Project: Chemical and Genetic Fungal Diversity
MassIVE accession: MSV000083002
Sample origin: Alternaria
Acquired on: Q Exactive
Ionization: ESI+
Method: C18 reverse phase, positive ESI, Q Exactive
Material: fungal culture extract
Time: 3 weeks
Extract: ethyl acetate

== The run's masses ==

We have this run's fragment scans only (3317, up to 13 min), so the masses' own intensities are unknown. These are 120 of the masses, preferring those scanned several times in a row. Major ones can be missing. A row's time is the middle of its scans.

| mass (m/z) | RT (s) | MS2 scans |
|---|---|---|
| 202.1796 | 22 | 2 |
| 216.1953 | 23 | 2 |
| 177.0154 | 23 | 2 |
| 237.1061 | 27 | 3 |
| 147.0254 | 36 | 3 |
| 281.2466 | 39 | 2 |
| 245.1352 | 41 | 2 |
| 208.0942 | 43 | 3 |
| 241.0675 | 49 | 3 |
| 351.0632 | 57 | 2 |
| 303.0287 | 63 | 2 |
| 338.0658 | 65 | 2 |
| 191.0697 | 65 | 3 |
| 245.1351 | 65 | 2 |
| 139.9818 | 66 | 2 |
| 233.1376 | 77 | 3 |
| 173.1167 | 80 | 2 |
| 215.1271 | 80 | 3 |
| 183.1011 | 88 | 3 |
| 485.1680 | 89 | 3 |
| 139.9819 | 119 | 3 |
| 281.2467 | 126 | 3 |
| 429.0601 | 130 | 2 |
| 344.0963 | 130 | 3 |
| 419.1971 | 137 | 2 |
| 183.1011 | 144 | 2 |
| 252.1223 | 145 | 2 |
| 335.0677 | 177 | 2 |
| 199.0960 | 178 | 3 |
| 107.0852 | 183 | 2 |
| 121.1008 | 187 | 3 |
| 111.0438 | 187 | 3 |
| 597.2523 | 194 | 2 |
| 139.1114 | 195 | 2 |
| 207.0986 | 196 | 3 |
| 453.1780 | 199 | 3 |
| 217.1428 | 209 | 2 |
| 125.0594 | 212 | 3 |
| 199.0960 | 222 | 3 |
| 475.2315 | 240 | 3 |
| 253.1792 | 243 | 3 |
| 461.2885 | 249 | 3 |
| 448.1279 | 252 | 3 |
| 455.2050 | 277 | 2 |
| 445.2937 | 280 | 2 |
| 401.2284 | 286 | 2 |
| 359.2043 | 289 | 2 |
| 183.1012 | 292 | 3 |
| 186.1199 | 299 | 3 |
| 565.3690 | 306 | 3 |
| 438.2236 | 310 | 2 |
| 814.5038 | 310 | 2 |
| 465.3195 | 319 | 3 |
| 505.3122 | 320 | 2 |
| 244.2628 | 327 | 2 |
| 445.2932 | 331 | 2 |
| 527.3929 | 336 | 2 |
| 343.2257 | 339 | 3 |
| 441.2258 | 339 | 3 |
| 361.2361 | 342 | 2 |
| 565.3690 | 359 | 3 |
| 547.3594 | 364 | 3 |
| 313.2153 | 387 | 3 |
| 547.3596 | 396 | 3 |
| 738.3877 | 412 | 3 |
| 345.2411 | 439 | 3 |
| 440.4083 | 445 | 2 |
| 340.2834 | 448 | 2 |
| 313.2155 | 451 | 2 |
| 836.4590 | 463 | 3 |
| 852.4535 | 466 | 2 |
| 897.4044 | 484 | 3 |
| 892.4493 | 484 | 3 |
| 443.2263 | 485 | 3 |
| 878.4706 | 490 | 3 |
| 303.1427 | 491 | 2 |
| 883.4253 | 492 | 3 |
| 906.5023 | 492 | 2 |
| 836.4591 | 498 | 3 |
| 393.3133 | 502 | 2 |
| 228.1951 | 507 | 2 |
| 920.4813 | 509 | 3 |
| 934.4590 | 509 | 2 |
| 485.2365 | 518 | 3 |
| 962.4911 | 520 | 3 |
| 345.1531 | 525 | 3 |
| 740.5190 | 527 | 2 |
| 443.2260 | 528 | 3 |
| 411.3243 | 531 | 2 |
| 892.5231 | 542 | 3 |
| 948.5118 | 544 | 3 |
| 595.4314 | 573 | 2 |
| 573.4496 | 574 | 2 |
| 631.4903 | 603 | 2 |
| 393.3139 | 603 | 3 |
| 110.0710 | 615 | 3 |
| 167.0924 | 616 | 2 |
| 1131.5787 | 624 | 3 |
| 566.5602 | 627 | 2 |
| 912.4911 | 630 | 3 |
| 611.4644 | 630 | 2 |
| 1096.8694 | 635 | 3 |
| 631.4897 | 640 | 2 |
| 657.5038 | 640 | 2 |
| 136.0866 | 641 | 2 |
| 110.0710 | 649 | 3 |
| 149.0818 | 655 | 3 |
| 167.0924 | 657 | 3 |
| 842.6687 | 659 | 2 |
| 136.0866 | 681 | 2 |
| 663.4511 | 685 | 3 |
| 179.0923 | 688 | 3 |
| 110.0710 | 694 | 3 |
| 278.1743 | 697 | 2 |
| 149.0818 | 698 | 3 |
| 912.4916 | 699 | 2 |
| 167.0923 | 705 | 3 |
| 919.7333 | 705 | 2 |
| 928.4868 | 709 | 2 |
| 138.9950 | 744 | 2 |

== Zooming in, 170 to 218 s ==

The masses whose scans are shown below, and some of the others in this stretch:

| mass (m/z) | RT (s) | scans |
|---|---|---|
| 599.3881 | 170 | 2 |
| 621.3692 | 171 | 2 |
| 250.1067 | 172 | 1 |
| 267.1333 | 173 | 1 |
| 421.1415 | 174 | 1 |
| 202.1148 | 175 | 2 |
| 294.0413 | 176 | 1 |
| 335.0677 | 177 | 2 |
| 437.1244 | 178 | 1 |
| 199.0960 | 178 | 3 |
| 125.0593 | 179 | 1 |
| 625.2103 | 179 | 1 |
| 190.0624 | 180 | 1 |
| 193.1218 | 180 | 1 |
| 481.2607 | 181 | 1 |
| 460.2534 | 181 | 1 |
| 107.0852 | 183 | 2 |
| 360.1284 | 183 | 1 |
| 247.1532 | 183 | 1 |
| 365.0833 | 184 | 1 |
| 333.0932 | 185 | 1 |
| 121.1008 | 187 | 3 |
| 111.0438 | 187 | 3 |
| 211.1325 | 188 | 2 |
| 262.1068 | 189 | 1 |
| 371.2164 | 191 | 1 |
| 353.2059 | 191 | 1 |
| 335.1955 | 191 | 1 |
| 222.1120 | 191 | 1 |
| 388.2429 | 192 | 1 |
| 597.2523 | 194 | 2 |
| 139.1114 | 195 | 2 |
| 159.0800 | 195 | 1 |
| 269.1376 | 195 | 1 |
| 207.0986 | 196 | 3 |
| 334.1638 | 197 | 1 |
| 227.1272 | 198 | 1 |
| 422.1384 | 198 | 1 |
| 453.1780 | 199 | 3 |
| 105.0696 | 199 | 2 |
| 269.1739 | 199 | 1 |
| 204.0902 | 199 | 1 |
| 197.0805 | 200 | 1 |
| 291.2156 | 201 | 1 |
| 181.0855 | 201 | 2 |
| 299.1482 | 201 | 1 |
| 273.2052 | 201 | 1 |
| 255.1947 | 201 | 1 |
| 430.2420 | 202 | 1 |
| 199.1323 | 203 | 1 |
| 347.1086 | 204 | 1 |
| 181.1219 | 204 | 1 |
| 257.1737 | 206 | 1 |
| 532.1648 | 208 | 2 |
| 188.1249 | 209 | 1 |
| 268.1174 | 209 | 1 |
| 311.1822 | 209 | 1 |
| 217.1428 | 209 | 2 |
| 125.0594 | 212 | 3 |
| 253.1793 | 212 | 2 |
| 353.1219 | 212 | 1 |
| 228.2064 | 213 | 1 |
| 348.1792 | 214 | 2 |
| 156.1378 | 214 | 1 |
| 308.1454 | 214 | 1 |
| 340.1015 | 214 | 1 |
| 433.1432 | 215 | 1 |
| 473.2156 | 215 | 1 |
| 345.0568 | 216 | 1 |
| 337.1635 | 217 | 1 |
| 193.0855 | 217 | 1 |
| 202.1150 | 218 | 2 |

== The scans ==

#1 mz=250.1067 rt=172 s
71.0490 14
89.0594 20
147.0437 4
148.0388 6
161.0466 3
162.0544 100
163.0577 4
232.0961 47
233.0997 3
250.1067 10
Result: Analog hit: a known compound | O=C(O)C(NCc1ccc(CO)o1)c1ccccc1 | [M+H]+ | delta -12.0000 | -C. Likely C13H15NO4, observed as [M+H]+. The link is tentative.
Peak assignments: 250.1067: C13H16NO4+ (precursor); 232.0961: C13H14NO3+ (loss of H2O); 162.0544: C9H8NO2+ (loss of C4H8O2)

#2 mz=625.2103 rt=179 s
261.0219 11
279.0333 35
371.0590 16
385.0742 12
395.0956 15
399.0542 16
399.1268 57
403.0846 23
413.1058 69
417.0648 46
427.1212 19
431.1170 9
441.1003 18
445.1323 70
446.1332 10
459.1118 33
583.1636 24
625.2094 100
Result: Best ion formula, uncertain: C29H37O15+. Estimated probability 0.68.
Peak assignments: 625.2094: C29H37O15+ (precursor); 583.1636: C26H31O15+ (loss of C3H6); 459.1118: C19H23O13+; 445.1323: C19H25O12+; 441.1003: C19H21O12+; 431.1170: C18H23O12+; 427.1212: C19H23O11+; 417.0648: C16H17O13+; 413.1058: C18H21O11+; 399.1268: C18H23O10+; 399.0542: C16H15O12+; 395.0956: C18H19O10+; 371.0590: C15H15O11+; 279.0333: C9H11O10+

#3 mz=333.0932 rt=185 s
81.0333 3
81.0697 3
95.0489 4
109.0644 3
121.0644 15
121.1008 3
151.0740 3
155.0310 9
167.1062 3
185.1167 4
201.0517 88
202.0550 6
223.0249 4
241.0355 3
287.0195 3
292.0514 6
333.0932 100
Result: Ion C15H18NaO7+, likely [M+Na]+ of C15H18O7; structure open. Estimated probability 0.92.
Peak assignments: 333.0932: C15H18NaO7+ (precursor); 201.0517: C10H10NaO3+; 155.0310: C5H8NaO4+; 121.0644: C8H9O+; 95.0489: C6H7O+

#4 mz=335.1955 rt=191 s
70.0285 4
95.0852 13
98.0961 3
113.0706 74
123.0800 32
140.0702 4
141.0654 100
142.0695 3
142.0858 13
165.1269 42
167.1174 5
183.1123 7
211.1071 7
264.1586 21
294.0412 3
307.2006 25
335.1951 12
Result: Composition C18H27N2O4+; not identified further. Estimated probability 0.93. Class: Carboxylic acids and derivatives.
Peak assignments: 335.1951: C18H27N2O4+ (precursor); 307.2006: C17H27N2O3+ (loss of CO); 264.1586: C15H22NO3+ (loss of C3H5NO); 211.1071: C10H15N2O3+; 183.1123: C9H15N2O2+; 167.1174: C9H15N2O+; 165.1269: C11H17O+; 142.0858: C7H12NO2+; 141.0654: C6H9N2O2+; 123.0800: C8H11O+; 113.0706: C5H9N2O+; 95.0852: C7H11+; 70.0285: C3H4NO+

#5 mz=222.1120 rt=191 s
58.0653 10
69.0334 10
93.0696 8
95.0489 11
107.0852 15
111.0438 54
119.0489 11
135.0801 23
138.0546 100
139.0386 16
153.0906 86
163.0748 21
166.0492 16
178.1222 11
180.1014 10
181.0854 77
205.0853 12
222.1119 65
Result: Composition C12H16NO3+; not identified further. Estimated probability 0.98.
Peak assignments: 222.1119: C12H16NO3+ (precursor); 205.0853: C12H13O3+ (loss of NH3); 181.0854: C10H13O3+ (loss of C2H3N); 180.1014: C10H14NO2+ (loss of C2H2O); 178.1222: C11H16NO+ (loss of CO2); 166.0492: C8H8NO3+ (loss of C4H8); 163.0748: C10H11O2+ (loss of C2H5NO); 153.0906: C9H13O2+ (loss of C3H3NO); 139.0386: C7H7O3+ (loss of C5H9N); 138.0546: C7H8NO2+ (loss of C5H8O); 135.0801: C9H11O+ (loss of C3H5NO2); 119.0489: C8H7O+; 111.0438: C6H7O2+; 107.0852: C8H11+; 95.0489: C6H7O+; 93.0696: C7H9+; 69.0334: C4H5O+; 58.0653: C3H8N+

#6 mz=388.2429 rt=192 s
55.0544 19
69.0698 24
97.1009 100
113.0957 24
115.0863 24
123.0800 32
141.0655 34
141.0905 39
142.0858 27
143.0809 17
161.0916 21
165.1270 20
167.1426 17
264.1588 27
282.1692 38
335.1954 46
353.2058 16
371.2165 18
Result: Ion C18H34N3O6+, likely [M+NH4]+ of C18H30N2O6; structure open. Estimated probability 0.80.
Peak assignments: 371.2165: C18H31N2O6+ (loss of NH3); 353.2058: C18H29N2O5+ (loss of H2O + NH3); 335.1954: C18H27N2O4+ (loss of 2 H2O + NH3); 282.1692: C15H24NO4+; 264.1588: C15H22NO3+; 167.1426: C11H19O+; 165.1270: C11H17O+; 161.0916: C6H13N2O3+; 143.0809: C6H11N2O2+; 142.0858: C7H12NO2+; 141.0905: C8H13O2+; 141.0655: C6H9N2O2+; 123.0800: C8H11O+; 115.0863: C5H11N2O+; 113.0957: C7H13O+; 97.1009: C7H13+; 69.0698: C5H9+; 55.0544: C4H7+

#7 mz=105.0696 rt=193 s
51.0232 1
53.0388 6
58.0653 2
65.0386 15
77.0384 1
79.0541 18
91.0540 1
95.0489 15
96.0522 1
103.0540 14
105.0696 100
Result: Composition C8H9+; not identified further. Estimated probability 0.97.
Candidates for C8H10O [M+H-H2O]+, with the chance of each: 2-Phenylethanol, OCCc1ccccc1 (0.15); 1-Phenylethanol, CC(O)c1ccccc1 (0.07); 4-Ethylphenol, CCc1ccc(O)cc1 (0.06); something else (0.72)
Peak assignments: 105.0696: C8H9+ (precursor); 91.0540: C7H7+ (loss of CH2); 79.0541: C6H7+ (loss of C2H2); 77.0384: C6H5+ (loss of C2H4); 65.0386: C5H5+ (loss of C3H4); 53.0388: C4H5+ (loss of C4H4)

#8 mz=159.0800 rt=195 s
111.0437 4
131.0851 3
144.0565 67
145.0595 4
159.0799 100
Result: Ion C11H11O+, likely [M+H]+ of C11H10O; structure open. Estimated probability 0.98.
Candidates for C11H10O [M+H]+, with the chance of each: 2-methoxynaphthalene, COc1ccc2ccccc2c1 (0.13); 1-methoxynaphthalene, COc1cccc2ccccc12 (0.08); something else (0.79)
Peak assignments: 159.0799: C11H11O+ (precursor); 144.0565: C10H8O+•

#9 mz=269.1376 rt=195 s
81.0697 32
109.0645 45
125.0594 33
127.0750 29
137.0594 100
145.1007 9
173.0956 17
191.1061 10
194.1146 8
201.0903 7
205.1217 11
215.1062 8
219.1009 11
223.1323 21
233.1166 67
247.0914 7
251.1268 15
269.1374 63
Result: Composition C14H21O5+; not identified further. Estimated probability 1.00.
Peak assignments: 269.1374: C14H21O5+ (precursor); 251.1268: C14H19O4+ (loss of H2O); 233.1166: C14H17O3+ (loss of 2 H2O); 223.1323: C13H19O3+ (loss of CH2O2); 219.1009: C13H15O3+; 215.1062: C14H15O2+ (loss of 3 H2O); 205.1217: C13H17O2+ (loss of CH2O2 + H2O); 201.0903: C13H13O2+; 191.1061: C12H15O2+ (loss of C2H6O3); 173.0956: C12H13O+; 145.1007: C11H13+; 137.0594: C8H9O2+; 127.0750: C7H11O2+; 125.0594: C7H9O2+; 109.0645: C7H9O+; 81.0697: C6H9+

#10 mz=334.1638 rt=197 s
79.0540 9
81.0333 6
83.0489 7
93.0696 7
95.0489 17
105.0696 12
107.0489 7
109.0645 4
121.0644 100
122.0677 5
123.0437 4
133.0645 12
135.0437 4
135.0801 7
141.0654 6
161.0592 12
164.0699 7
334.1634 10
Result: Composition C18H24NO5+; not identified further. Estimated probability 1.00.
Peak assignments: 334.1634: C18H24NO5+ (precursor); 164.0699: C9H10NO2+; 161.0592: C10H9O2+; 135.0801: C9H11O+; 135.0437: C8H7O2+; 133.0645: C9H9O+; 123.0437: C7H7O2+; 121.0644: C8H9O+; 109.0645: C7H9O+; 107.0489: C7H7O+; 105.0696: C8H9+; 95.0489: C6H7O+; 93.0696: C7H9+; 83.0489: C5H7O+; 81.0333: C5H5O+; 79.0540: C6H7+

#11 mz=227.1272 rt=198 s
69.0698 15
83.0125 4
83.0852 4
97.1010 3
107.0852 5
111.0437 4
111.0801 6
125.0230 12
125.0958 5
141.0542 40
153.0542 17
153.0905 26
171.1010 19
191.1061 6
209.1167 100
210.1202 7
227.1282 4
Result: Ion C12H19O4+, likely [M+H]+ of C12H18O4; structure open. Estimated probability 0.99.
Candidates for C12H18O4 [M+H]+, with the chance of each: Diapopyrone, Cc1c(O)cc(CCC(C)C(C)O)oc1=O (0.22); Sydowiones B, CCC(C)C(O)Cc1cc(O)c(C)c(=O)o1 (0.06); something else (0.72)
Peak assignments: 227.1282: C12H19O4+ (precursor); 209.1167: C12H17O3+ (loss of H2O); 191.1061: C12H15O2+ (loss of 2 H2O); 171.1010: C9H15O3+ (loss of C3H4O); 153.0905: C9H13O2+ (loss of C3H6O2); 153.0542: C8H9O3+ (loss of C4H10O); 141.0542: C7H9O3+ (loss of C5H10O); 125.0958: C8H13O+; 125.0230: C6H5O3+; 111.0801: C7H11O+; 111.0437: C6H7O2+; 107.0852: C8H11+; 83.0852: C6H11+; 69.0698: C5H9+

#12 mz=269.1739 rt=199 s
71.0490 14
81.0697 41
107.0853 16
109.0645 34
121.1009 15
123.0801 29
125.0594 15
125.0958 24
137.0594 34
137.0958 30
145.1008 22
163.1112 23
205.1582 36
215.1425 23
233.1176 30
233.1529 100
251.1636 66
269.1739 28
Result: Composition C15H25O4+; not identified further. Estimated probability 0.99.
Peak assignments: 269.1739: C15H25O4+ (precursor); 251.1636: C15H23O3+ (loss of H2O); 233.1529: C15H21O2+ (loss of 2 H2O); 215.1425: C15H19O+ (loss of 3 H2O); 205.1582: C14H21O+ (loss of CH2O2 + H2O); 163.1112: C11H15O+; 145.1008: C11H13+; 137.0958: C9H13O+; 137.0594: C8H9O2+; 125.0958: C8H13O+; 125.0594: C7H9O2+; 123.0801: C8H11O+; 109.0645: C7H9O+; 107.0853: C8H11+; 81.0697: C6H9+; 71.0490: C4H7O+

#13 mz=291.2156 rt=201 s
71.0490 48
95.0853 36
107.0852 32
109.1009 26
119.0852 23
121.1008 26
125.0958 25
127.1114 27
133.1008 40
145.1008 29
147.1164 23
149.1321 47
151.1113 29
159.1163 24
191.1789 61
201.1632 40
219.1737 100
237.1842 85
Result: Ion C15H31O5+, likely [M+H]+ of C15H30O5; structure open. Estimated probability 0.99.
Peak assignments: 237.1842: C15H25O2+ (loss of 3 H2O); 219.1737: C15H23O+; 201.1632: C15H21+; 191.1789: C14H23+; 159.1163: C12H15+; 151.1113: C10H15O+; 149.1321: C11H17+; 147.1164: C11H15+; 145.1008: C11H13+; 133.1008: C10H13+; 127.1114: C8H15O+; 125.0958: C8H13O+; 119.0852: C9H11+; 109.1009: C8H13+; 107.0852: C8H11+; 95.0853: C7H11+; 71.0490: C4H7O+

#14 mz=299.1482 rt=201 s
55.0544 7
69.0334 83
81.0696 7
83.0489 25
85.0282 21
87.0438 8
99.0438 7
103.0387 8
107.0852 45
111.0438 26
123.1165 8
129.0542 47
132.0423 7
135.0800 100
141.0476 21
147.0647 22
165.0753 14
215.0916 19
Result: Ion C15H23O6+, likely [M+H]+ of C15H22O6; structure open. Estimated probability 0.96.
Candidates for C15H22O6 [M+H]+, with the chance of each: Cc1ccc(C2OCC(O)C(C(O)C(O)CO)O2)cc1C (0.14); Cc1ccc(C2OC(CO)C(O)C(C(O)CO)O2)cc1C (0.11); Cc1ccc(C2OCC(O)C(C(O)C(O)CO)O2)c(C)c1 (0.05); something else (0.70)
Peak assignments: 215.0916: C10H15O5+ (loss of C5H8O); 165.0753: C6H13O5+; 147.0647: C6H11O4+; 135.0800: C9H11O+; 129.0542: C6H9O3+; 123.1165: C9H15+; 111.0438: C6H7O2+; 107.0852: C8H11+; 103.0387: C4H7O3+; 99.0438: C5H7O2+; 87.0438: C4H7O2+; 85.0282: C4H5O2+; 83.0489: C5H7O+; 81.0696: C6H9+; 69.0334: C4H5O+; 55.0544: C4H7+

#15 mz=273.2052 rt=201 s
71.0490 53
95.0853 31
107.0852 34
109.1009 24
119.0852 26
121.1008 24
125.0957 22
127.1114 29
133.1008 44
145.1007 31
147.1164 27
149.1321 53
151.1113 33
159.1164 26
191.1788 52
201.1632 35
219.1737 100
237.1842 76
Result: Elutes with scan 13, and the two masses fit one molecule, C15H30O5, as [M+H]+ there and [M+H-H2O]+ here. So this ion is probably C15H29O4+.
Peak assignments: 237.1842: C15H25O2+ (loss of 2 H2O); 219.1737: C15H23O+ (loss of 3 H2O); 201.1632: C15H21+; 191.1788: C14H23+; 159.1164: C12H15+; 149.1321: C11H17+; 147.1164: C11H15+; 145.1007: C11H13+; 133.1008: C10H13+; 127.1114: C8H15O+; 125.0957: C8H13O+; 119.0852: C9H11+; 109.1009: C8H13+; 107.0852: C8H11+; 95.0853: C7H11+; 71.0490: C4H7O+

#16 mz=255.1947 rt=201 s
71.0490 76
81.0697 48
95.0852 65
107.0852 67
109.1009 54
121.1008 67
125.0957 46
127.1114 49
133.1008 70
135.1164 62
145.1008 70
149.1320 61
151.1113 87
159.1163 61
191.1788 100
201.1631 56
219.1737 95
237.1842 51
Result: Appears at about the same time as scan 13, and together they fit one molecule, C15H30O5, as [M+H]+ there and [M+H-2H2O]+ here. That would make the ion C15H27O3+.
Peak assignments: 237.1842: C15H25O2+ (loss of H2O); 219.1737: C15H23O+ (loss of 2 H2O); 201.1631: C15H21+ (loss of 3 H2O); 191.1788: C14H23+ (loss of CH2O2 + H2O); 159.1163: C12H15+; 151.1113: C10H15O+; 149.1320: C11H17+; 135.1164: C10H15+; 133.1008: C10H13+; 127.1114: C8H15O+; 125.0957: C8H13O+; 109.1009: C8H13+; 107.0852: C8H11+; 95.0852: C7H11+; 81.0697: C6H9+; 71.0490: C4H7O+

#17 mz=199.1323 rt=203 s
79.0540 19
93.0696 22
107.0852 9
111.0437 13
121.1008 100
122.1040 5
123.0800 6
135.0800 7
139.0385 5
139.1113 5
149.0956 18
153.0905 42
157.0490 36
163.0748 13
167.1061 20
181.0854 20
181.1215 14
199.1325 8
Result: Ion C11H19O3+, likely [M+H]+ of C11H18O3; structure open. Estimated probability 0.95.
Peak assignments: 199.1325: C11H19O3+ (precursor); 181.1215: C11H17O2+ (loss of H2O); 167.1061: C10H15O2+ (loss of CH4O); 153.0905: C9H13O2+ (loss of C2H6O); 149.0956: C10H13O+; 139.1113: C9H15O+ (loss of C2H4O2); 135.0800: C9H11O+; 123.0800: C8H11O+ (loss of C3H8O2); 111.0437: C6H7O2+ (loss of C5H12O); 107.0852: C8H11+ (loss of C3H8O3); 93.0696: C7H9+; 79.0540: C6H7+

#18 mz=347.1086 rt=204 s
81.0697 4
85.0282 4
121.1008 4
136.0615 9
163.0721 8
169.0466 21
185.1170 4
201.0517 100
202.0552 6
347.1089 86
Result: Ion C16H20NaO7+, likely [M+Na]+ of C16H20O7; structure open. Estimated probability 0.95.
Peak assignments: 347.1089: C16H20NaO7+ (precursor); 201.0517: C10H10NaO3+; 185.1170: C10H17O3+; 169.0466: C6H10NaO4+; 163.0721: C8H12NaO2+

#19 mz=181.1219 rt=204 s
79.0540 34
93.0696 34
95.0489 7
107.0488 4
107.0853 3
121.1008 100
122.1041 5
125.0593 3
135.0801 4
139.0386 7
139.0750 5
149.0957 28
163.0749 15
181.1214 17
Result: Comes out with scan 17, and together they fit one molecule, C11H18O3, as [M+H]+ there and [M+H-H2O]+ here. So this ion is probably C11H17O2+.
Peak assignments: 181.1214: C11H17O2+ (precursor); 149.0957: C10H13O+ (loss of CH4O); 139.0750: C8H11O2+ (loss of C3H6); 107.0488: C7H7O+ (loss of C4H10O); 95.0489: C6H7O+ (loss of C5H10O); 93.0696: C7H9+ (loss of C4H8O2); 79.0540: C6H7+

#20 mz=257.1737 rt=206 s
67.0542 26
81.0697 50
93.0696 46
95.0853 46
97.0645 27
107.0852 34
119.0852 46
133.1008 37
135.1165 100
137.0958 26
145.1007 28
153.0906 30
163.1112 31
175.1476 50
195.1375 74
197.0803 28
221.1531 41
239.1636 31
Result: Ion C14H25O4+, likely [M+H]+ of C14H24O4; structure open. Estimated probability 0.81.
Peak assignments: 239.1636: C14H23O3+ (loss of H2O); 221.1531: C14H21O2+ (loss of 2 H2O); 195.1375: C12H19O2+ (loss of C2H6O2); 175.1476: C13H19+; 163.1112: C11H15O+; 153.0906: C9H13O2+; 145.1007: C11H13+; 137.0958: C9H13O+; 135.1165: C10H15+; 133.1008: C10H13+; 119.0852: C9H11+; 107.0852: C8H11+; 97.0645: C6H9O+; 95.0853: C7H11+; 93.0696: C7H9+; 81.0697: C6H9+; 67.0542: C5H7+

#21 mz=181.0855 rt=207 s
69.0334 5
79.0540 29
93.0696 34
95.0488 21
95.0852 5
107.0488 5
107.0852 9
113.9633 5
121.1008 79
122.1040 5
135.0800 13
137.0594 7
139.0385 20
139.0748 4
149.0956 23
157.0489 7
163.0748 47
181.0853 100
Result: Composition C10H13O3+; not identified further. Estimated probability 1.00.
Peak assignments: 181.0853: C10H13O3+ (precursor); 163.0748: C10H11O2+ (loss of H2O); 139.0748: C8H11O2+ (loss of C2H2O); 139.0385: C7H7O3+ (loss of C3H6); 137.0594: C8H9O2+ (loss of C2H4O); 135.0800: C9H11O+ (loss of CH2O2); 107.0852: C8H11+ (loss of C2H2O3); 107.0488: C7H7O+ (loss of C3H6O2); 95.0852: C7H11+ (loss of C3H2O3); 95.0488: C6H7O+ (loss of C4H6O2); 93.0696: C7H9+ (loss of C3H4O3); 79.0540: C6H7+; 69.0334: C4H5O+

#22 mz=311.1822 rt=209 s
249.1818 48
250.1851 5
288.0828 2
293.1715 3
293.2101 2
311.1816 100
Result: Ion C15H28NaO5+, likely [M+Na]+ of C15H28O5; structure open. Estimated probability 0.98.
Candidates for C15H28O5 [M+Na]+, with the chance of each: 3-hydroxypentadecanedioic acid, O=C(O)CCCCCCCCCCCC(O)CC(=O)O (0.18); something else (0.82)
Peak assignments: 311.1816: C15H28NaO5+ (precursor); 293.1715: C15H26NaO4+ (loss of H2O); 249.1818: C14H26NaO2+ (loss of CH2O3)

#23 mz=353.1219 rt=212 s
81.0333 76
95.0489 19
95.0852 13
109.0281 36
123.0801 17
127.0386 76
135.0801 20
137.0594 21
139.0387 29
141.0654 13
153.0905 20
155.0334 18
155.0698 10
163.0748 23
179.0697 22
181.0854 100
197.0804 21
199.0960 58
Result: Composition C17H21O8+; not identified further. Estimated probability 0.93.
Peak assignments: 199.0960: C10H15O4+; 197.0804: C10H13O4+; 181.0854: C10H13O3+; 179.0697: C10H11O3+; 163.0748: C10H11O2+; 155.0698: C8H11O3+; 155.0334: C7H7O4+; 153.0905: C9H13O2+; 139.0387: C7H7O3+; 137.0594: C8H9O2+; 135.0801: C9H11O+; 127.0386: C6H7O3+; 123.0801: C8H11O+; 109.0281: C6H5O2+; 95.0852: C7H11+; 95.0489: C6H7O+; 81.0333: C5H5O+

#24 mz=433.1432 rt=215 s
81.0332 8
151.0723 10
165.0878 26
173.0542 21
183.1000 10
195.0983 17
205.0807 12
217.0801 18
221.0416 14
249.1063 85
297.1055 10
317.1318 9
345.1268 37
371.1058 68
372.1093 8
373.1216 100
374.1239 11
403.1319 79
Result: Mass differences fit CH2O to 403.1319, C2H4O2 to 373.1216. Small ions: 81.0332 C5H5O+. Formula: undetermined. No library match.

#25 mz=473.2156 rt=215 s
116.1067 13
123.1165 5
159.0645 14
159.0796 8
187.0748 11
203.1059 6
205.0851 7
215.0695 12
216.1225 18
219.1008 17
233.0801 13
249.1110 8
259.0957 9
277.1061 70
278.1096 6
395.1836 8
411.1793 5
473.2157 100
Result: Best ion formula, uncertain: C26H33O8+. Estimated probability 0.59.
Peak assignments: 473.2157: C26H33O8+ (precursor); 411.1793: C24H27O6+ (loss of C2H6O2); 395.1836: C24H27O5+ (loss of C2H6O3); 277.1061: C15H17O5+; 259.0957: C15H15O4+; 249.1110: C14H17O4+; 233.0801: C13H13O4+; 219.1008: C13H15O3+; 215.0695: C13H11O3+; 205.0851: C12H13O3+; 203.1059: C13H15O2+; 187.0748: C12H11O2+; 159.0796: C11H11O+; 159.0645: C7H11O4+; 123.1165: C9H15+

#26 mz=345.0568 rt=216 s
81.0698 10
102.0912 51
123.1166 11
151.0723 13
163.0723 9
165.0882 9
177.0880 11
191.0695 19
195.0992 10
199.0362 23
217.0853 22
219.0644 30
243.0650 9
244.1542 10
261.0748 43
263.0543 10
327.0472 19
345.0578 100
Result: Ion C15H14NaO8+, likely [M+Na]+ of C15H14O8; structure open. This scan alone may not settle the call. Estimated probability 0.74.
Peak assignments: 345.0578: C15H14NaO8+ (precursor); 327.0472: C15H12NaO7+ (loss of H2O); 263.0543: C13H11O6+ (loss of C2H3NaO2); 261.0748: C14H13O5+ (loss of CHNaO3); 243.0650: C14H11O4+; 219.0644: C12H11O4+; 217.0853: C13H13O3+; 199.0362: C10H8NaO3+; 191.0695: C11H11O3+; 81.0698: C6H9+

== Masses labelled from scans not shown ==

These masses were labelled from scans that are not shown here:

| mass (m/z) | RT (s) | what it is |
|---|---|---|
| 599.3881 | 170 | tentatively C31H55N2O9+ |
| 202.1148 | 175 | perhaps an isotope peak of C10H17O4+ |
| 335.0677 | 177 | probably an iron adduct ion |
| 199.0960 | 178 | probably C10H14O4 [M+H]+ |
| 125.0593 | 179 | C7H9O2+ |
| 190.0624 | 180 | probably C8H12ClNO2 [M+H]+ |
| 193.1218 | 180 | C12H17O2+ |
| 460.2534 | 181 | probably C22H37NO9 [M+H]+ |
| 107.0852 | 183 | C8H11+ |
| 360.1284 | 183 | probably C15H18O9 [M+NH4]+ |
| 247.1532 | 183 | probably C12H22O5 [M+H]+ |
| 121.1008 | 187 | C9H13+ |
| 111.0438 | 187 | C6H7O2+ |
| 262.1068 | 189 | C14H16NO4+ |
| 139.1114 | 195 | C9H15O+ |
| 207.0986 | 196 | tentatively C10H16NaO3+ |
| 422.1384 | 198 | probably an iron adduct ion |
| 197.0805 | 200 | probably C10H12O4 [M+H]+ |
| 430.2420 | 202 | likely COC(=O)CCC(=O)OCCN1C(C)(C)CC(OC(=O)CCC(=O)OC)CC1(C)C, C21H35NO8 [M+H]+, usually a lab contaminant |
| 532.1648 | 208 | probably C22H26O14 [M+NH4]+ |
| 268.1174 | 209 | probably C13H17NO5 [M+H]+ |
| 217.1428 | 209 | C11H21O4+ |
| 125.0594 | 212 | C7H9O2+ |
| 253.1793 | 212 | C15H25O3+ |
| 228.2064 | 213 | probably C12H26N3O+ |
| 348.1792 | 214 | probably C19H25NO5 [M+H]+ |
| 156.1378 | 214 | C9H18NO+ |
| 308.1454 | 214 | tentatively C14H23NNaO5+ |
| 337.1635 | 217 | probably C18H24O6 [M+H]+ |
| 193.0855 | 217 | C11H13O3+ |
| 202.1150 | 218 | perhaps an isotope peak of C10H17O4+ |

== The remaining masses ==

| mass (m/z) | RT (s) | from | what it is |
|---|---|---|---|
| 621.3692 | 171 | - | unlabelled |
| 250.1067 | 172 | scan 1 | probably C13H15NO4 [M+H]+ |
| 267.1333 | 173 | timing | probably [M+NH4]+ of the molecule that gives 250.1067 (C13H15NO4) |
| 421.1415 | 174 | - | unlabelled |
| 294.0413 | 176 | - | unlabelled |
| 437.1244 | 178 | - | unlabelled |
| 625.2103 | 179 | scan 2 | tentatively C29H37O15+ |
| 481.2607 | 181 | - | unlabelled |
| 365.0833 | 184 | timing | probably [M+Na]+ of the molecule that gives 360.1284 (C15H18O9) |
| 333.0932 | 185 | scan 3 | probably C15H18O7 [M+Na]+ |
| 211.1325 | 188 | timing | probably [M+H-2H2O]+ of the molecule that gives 247.1532 (C12H22O5) |
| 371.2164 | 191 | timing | probably [M+H]+ of the molecule that gives 388.2429 (C18H30N2O6) |
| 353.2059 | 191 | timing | probably [M+H-H2O]+ of the molecule that gives 388.2429 (C18H30N2O6) |
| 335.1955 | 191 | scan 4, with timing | probably [M+H-2H2O]+ of the molecule that gives 388.2429 (C18H30N2O6) |
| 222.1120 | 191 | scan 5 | C12H16NO3+ |
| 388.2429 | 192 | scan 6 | probably C18H30N2O6 [M+NH4]+ |
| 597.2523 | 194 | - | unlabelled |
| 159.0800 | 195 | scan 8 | probably C11H10O [M+H]+ |
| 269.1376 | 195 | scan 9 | C14H21O5+ |
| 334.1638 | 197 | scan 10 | C18H24NO5+ |
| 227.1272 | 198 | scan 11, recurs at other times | probably C12H18O4 [M+H]+ (perhaps background, or a peak's tail) |
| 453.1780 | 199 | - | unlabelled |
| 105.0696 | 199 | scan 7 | C8H9+ |
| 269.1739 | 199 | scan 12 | C15H25O4+ |
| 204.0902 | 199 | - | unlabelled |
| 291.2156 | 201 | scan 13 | probably C15H30O5 [M+H]+ |
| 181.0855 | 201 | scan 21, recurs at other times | C10H13O3+ (perhaps background, or a peak's tail) |
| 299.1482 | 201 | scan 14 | probably C15H22O6 [M+H]+ |
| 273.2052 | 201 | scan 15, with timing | probably [M+H-H2O]+ of the molecule that gives 291.2156 (C15H30O5) |
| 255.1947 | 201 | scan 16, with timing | probably [M+H-2H2O]+ of the molecule that gives 291.2156 (C15H30O5) |
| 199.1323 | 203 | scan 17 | probably C11H18O3 [M+H]+ |
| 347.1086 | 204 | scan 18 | probably C16H20O7 [M+Na]+ |
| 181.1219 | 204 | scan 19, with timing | probably [M+H-H2O]+ of the molecule that gives 199.1323 (C11H18O3) |
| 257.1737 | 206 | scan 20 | probably C14H24O4 [M+H]+ |
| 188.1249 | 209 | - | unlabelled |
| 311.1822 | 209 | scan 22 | probably C15H28O5 [M+Na]+ |
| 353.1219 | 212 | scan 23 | C17H21O8+ |
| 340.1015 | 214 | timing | probably [M+NH4]+ of the molecule that gives 345.0568 (C15H14O8) |
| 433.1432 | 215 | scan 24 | unlabelled |
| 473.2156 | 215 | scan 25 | tentatively C26H33O8+ |
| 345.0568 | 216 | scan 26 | probably C15H14O8 [M+Na]+ |

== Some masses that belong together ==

- At 172 s, 2 masses probably come from one molecule, C13H15NO4: 250.1067 [M+H]+ and 267.1333 [M+NH4]+.
- At 183 s, 2 masses probably come from one molecule, C15H18O9: 360.1284 [M+NH4]+ and 365.0833 [M+Na]+.
- At 183 s, 2 masses probably come from one molecule, C12H22O5: 247.1532 [M+H]+ and 211.1325 [M+H-2H2O]+.
- At 192 s, 4 masses probably come from one molecule, C18H30N2O6: 388.2429 [M+NH4]+, 371.2164 [M+H]+, 353.2059 [M+H-H2O]+ and 335.1955 [M+H-2H2O]+.
- At 201 s, 3 masses probably come from one molecule, C15H30O5: 291.2156 [M+H]+, 273.2052 [M+H-H2O]+ and 255.1947 [M+H-2H2O]+.
- At 203 s, 2 masses probably come from one molecule, C11H18O3: 199.1323 [M+H]+ and 181.1219 [M+H-H2O]+.
- At 216 s, 2 masses probably come from one molecule, C15H14O8: 345.0568 [M+Na]+ and 340.1015 [M+NH4]+.